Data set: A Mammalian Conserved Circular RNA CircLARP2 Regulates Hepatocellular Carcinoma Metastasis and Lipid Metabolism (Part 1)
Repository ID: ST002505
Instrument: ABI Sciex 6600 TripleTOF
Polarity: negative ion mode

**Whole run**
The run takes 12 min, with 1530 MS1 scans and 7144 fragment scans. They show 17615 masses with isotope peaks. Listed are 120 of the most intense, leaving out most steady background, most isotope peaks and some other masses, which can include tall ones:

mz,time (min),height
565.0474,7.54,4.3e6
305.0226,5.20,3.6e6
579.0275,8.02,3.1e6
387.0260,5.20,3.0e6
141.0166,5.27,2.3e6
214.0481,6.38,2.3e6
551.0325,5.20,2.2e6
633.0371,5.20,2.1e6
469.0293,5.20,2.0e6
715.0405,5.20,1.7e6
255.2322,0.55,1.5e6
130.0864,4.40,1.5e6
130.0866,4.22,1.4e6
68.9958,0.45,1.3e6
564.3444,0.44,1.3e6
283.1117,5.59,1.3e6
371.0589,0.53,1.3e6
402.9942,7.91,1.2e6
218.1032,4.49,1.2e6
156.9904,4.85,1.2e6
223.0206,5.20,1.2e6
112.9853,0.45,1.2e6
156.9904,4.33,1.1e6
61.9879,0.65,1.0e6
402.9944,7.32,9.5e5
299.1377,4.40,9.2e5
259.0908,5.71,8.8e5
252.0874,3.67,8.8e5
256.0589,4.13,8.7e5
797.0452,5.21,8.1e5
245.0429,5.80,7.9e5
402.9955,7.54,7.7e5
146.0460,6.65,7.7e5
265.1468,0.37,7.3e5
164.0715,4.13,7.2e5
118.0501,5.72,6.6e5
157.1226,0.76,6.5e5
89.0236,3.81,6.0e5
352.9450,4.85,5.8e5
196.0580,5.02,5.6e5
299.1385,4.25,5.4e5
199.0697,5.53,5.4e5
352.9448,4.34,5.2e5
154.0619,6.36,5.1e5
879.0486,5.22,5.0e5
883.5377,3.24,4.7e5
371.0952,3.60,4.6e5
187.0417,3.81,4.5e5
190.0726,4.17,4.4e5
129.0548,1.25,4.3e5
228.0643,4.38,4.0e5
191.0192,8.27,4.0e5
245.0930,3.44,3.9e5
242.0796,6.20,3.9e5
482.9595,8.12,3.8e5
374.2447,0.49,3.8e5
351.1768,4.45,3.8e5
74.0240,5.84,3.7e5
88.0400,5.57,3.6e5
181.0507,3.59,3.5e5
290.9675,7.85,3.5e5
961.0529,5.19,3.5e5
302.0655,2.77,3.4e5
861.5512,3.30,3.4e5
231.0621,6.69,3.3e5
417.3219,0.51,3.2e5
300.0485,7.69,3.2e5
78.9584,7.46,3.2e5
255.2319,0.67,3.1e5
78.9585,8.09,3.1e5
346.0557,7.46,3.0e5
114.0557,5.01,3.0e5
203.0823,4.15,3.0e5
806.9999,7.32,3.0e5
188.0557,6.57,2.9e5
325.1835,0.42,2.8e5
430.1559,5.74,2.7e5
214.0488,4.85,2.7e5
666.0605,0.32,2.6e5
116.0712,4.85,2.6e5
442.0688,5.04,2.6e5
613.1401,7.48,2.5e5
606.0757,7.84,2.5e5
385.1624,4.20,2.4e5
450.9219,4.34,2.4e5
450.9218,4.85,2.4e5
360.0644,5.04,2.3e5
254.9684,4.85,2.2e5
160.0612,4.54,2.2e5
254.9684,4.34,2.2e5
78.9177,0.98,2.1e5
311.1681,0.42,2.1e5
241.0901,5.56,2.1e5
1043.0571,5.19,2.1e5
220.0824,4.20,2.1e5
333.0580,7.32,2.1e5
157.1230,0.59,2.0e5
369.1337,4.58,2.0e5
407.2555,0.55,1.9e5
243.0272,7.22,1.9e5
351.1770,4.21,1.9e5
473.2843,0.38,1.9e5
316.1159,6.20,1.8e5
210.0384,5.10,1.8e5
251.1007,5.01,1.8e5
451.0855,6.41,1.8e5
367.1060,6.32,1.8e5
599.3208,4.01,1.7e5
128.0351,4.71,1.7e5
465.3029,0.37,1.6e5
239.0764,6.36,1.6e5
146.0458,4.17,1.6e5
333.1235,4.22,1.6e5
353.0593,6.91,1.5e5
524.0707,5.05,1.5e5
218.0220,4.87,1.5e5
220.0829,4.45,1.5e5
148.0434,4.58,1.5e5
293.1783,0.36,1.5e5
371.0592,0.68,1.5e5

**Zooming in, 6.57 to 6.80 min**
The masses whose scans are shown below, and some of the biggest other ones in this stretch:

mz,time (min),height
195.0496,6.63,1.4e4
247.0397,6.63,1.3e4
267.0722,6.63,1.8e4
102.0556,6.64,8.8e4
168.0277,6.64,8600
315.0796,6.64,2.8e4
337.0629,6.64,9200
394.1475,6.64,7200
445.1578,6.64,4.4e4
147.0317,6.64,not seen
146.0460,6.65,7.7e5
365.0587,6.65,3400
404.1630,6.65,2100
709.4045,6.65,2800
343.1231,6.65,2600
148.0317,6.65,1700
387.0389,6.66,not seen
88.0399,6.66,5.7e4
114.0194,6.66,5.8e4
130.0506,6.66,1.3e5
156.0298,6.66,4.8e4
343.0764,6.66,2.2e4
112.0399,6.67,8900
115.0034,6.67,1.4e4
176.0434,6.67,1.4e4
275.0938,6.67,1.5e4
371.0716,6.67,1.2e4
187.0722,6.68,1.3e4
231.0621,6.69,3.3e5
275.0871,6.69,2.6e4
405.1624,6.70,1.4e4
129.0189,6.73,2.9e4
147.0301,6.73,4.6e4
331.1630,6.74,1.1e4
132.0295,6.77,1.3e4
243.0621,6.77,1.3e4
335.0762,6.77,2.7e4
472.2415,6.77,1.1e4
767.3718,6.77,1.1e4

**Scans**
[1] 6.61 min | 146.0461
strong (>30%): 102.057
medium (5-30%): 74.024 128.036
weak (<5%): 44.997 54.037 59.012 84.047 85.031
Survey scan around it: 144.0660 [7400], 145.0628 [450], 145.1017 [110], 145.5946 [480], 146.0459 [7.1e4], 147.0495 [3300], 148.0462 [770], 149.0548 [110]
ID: [M-H]- of glutamic acid (C5H9NO4); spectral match. NC(CCC(=O)O)C(=O)O. Class: Organic acids and derivatives > Carboxylic acids and derivatives.
Annotated peaks:
  m/z 128.036 C5H6NO3- (loss of H2O)
  m/z 102.057 C4H8NO2- (loss of CO2)
  m/z 84.047 C4H6NO- (loss of CH2O3)
  m/z 74.024 C2H4NO2- glycinate
  m/z 44.997 CHO2-

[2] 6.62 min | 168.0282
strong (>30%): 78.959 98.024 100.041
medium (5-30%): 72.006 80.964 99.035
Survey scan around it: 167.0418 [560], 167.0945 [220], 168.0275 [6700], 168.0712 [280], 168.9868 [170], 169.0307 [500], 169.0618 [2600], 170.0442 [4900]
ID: Comes out with scan 1, and the two masses fit one molecule, C5H9NO4, as [M-H]- there and [M+Na-2H]- here. [M+Na-2H]- of C5H9NO4, probably glutamic acid, NC(CCC(=O)O)C(=O)O. (p = 0.89). Likely class: Carboxylic acids and derivatives. This ion alone may not settle the call.
Annotated peaks:
  m/z 100.041 C4H6NO2- (loss of CHNaO2)

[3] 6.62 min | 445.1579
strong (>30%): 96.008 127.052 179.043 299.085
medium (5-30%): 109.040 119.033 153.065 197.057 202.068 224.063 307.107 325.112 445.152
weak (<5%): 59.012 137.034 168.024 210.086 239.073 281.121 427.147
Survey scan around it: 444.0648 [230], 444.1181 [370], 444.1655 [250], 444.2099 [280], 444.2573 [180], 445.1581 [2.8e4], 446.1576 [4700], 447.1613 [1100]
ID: Likely metal adduct ion. (p = 0.53)

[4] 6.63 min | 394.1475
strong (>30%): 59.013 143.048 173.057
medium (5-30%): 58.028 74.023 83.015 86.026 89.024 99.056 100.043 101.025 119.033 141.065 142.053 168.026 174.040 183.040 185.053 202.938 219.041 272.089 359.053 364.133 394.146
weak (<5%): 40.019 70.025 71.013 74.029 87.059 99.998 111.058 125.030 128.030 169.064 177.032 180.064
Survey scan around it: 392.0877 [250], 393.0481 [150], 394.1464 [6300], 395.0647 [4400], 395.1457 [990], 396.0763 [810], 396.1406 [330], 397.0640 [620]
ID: Likely formula C14H25N3O10 ([M-H]-, ion C14H24N3O10-). (p = 0.86).
Structure candidates for C14H25N3O10 [M-H]-, most likely first:
  CC(=O)NC1C(OCC(N)C(=O)NC(CO)C(=O)O)OC(CO)C(O)C1O (in silico) 0.19
  not listed 0.81
Annotated peaks:
  m/z 394.146 C14H24N3O10- (precursor)
  m/z 272.089 C10H14N3O6-
  m/z 183.040 C7H7N2O4-
  m/z 174.040 C6H8NO5-
  m/z 173.057 C6H9N2O4-
  m/z 143.048 C8H5N3-•
  m/z 101.025 C4H5O3-
  m/z 99.056 C4H7N2O-
  m/z 89.024 C3H5O3-

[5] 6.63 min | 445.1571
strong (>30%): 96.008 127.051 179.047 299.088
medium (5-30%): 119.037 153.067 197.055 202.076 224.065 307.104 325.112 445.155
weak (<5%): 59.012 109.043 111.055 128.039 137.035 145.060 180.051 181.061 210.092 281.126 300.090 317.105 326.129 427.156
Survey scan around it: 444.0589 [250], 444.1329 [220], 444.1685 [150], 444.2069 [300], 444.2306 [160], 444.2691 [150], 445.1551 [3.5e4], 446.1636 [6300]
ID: Likely metal adduct ion. (p = 0.53)

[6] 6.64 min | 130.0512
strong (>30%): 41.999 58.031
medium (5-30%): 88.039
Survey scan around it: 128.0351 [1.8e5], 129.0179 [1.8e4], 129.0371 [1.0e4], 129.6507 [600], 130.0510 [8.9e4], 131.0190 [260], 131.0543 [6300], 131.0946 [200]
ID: Best ion formula, uncertain: C5H8NO3-. This ion alone may not settle the call. (p = 0.80).
Annotated peaks:
  m/z 41.999 CNO- (loss of C4H8O2)

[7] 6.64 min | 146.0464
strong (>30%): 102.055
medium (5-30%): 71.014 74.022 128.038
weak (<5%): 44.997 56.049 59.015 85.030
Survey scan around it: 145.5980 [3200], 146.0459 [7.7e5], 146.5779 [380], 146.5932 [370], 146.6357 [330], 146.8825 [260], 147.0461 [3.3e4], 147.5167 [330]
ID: Putatively glutamic acid (C5H9NO4, [M-H]-): NC(CCC(=O)O)C(=O)O. Compound class: Carboxylic acids and derivatives.
Annotated peaks:
  m/z 102.055 C4H8NO2- (loss of CO2)
  m/z 71.014 C3H3O2- (loss of C2H5NO2)
  m/z 59.015 C2H3O2- acetate or sugar cross-ring ion
  m/z 44.997 CHO2-

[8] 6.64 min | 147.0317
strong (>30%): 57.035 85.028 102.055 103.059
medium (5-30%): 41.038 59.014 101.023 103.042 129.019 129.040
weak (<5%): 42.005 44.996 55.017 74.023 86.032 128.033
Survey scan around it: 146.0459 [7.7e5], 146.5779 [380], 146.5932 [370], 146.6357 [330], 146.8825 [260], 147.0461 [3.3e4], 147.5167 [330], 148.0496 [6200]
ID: Ion formula C5H7O5-; adduct and structure open. (p = 0.92).
Annotated peaks:
  m/z 129.019 C5H5O4- (loss of H2O)
  m/z 101.023 C4H5O3- (loss of CH2O2)
  m/z 85.028 C4H5O2- (loss of CH2O3)
  m/z 59.014 C2H3O2- (loss of C3H4O3)
  m/z 57.035 C3H5O- (loss of C2H2O4)

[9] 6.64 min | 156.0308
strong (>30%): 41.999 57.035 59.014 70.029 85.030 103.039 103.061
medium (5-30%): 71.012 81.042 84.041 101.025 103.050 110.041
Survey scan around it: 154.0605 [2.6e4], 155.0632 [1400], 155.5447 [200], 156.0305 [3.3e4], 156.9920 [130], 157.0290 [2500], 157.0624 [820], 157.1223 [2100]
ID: Best ion formula, uncertain: C6H6NO4-. (p = 0.79).
Annotated peaks:
  m/z 101.025 C4H5O3- (loss of C2HNO)
  m/z 85.030 C4H5O2- (loss of C2HNO2)
  m/z 70.029 C3H4NO- (loss of C3H2O3)
  m/z 59.014 C2H3O2- (loss of C4H3NO2)
  m/z 57.035 C3H5O- (loss of C3HNO3)
  m/z 41.999 CNO-

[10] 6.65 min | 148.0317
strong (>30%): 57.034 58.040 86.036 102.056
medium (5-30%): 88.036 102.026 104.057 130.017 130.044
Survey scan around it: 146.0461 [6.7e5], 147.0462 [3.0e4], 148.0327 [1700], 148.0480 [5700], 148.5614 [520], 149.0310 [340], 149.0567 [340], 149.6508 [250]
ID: By mass alone: 102.056 C4H8NO2-. The spectrum may be mixed.

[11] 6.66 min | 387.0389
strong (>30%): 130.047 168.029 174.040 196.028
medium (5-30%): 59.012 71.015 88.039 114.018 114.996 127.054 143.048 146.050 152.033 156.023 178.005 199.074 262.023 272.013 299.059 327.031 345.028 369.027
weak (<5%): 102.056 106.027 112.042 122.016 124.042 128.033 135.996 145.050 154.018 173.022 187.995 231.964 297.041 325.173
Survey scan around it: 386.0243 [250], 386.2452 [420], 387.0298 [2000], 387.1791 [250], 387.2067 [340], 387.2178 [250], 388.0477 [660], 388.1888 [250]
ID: Mass differences fit C2H2O to 345.028. By mass alone: 114.018 C4H4NO3-.

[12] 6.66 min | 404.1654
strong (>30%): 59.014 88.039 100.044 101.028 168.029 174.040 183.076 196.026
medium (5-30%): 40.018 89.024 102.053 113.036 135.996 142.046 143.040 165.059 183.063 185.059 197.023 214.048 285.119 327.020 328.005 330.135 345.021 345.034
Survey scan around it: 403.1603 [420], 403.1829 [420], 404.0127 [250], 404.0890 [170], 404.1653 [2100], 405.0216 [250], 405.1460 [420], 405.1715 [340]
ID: By mass alone: 89.024 C3H5O3-, 59.014 C2H3O2-.

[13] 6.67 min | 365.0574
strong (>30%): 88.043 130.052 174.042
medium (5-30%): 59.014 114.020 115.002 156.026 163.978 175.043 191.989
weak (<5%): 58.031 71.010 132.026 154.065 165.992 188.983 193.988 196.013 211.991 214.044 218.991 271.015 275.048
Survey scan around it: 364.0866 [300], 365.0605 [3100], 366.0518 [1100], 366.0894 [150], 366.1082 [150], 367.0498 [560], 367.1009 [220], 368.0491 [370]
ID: By mass alone: 114.020 C4H4NO3-, 59.014 C2H3O2-.

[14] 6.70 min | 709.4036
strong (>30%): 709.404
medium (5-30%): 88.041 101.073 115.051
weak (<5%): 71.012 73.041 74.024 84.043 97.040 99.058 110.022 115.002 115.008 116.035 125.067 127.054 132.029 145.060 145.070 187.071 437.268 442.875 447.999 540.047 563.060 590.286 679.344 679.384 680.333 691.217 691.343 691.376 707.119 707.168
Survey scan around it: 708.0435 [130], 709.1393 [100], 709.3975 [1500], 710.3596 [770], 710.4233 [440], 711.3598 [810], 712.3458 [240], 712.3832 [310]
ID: By mass alone: 116.035 C4H6NO3-, 101.073 C4H9N2O-, 88.041 C3H6NO2-, 73.041 C2H5N2O-.

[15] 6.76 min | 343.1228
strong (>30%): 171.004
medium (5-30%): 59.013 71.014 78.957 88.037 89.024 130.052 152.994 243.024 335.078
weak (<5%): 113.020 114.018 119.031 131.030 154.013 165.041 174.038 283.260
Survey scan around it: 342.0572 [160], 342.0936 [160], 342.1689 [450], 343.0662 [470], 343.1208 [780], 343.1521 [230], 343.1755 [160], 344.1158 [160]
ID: By mass alone: 89.024 C3H5O3-, 71.014 C3H3O2-, 59.013 C2H3O2-. The spectrum may be mixed.

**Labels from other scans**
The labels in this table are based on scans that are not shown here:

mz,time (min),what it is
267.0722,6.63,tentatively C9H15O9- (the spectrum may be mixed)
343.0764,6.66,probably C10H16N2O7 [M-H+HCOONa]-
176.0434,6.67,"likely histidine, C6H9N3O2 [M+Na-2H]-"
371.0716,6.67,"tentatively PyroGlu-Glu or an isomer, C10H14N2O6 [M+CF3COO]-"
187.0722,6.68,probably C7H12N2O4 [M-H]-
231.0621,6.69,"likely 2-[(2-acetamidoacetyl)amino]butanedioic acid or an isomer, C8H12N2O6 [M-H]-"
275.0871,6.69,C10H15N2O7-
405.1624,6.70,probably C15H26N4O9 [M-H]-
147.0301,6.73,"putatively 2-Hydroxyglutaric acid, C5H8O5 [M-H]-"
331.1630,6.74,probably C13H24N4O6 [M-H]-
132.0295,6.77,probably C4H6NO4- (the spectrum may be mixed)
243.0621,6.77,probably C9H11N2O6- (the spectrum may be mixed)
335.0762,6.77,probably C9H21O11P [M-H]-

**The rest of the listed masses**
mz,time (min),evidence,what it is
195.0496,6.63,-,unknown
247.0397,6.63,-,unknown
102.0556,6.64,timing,probably an in-source fragment of the molecule that gives 146.0460 (putatively glutamic acid)
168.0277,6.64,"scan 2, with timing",probably [M+Na-2H]- of the molecule that gives 146.0460 (putatively glutamic acid)
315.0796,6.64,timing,probably [2M+Na-2H]- of the molecule that gives 146.0460 (putatively glutamic acid)
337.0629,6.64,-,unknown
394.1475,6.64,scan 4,probably C14H25N3O10 [M-H]-
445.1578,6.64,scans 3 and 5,probably a metal adduct ion
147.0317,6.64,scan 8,"C5H7O5- (not in the survey scan, so doubtful)"
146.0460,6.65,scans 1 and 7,"putatively glutamic acid, C5H9NO4 [M-H]-"
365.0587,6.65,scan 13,unknown
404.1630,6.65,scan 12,unknown
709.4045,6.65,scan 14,unknown
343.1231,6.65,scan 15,unknown
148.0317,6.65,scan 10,unknown
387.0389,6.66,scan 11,unknown
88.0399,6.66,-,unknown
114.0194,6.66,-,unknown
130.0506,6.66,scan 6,tentatively C5H8NO3-
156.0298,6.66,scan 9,tentatively C6H6NO4-
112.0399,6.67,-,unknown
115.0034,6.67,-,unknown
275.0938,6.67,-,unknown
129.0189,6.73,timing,probably [M-H-H2O]- of the molecule that gives 147.0301 (putatively 2-Hydroxyglutaric acid)
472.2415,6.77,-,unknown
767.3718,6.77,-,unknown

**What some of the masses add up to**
- At 6.65 min, 4 masses probably come from one molecule, putatively glutamic acid (C5H9NO4): 146.0460 [M-H]-, 168.0277 [M+Na-2H]-, 315.0796 [2M+Na-2H]- and 102.0556 fragment.
- At 6.73 min, 2 masses probably come from one molecule, putatively 2-Hydroxyglutaric acid (C5H8O5): 147.0301 [M-H]- and 129.0189 [M-H-H2O]-.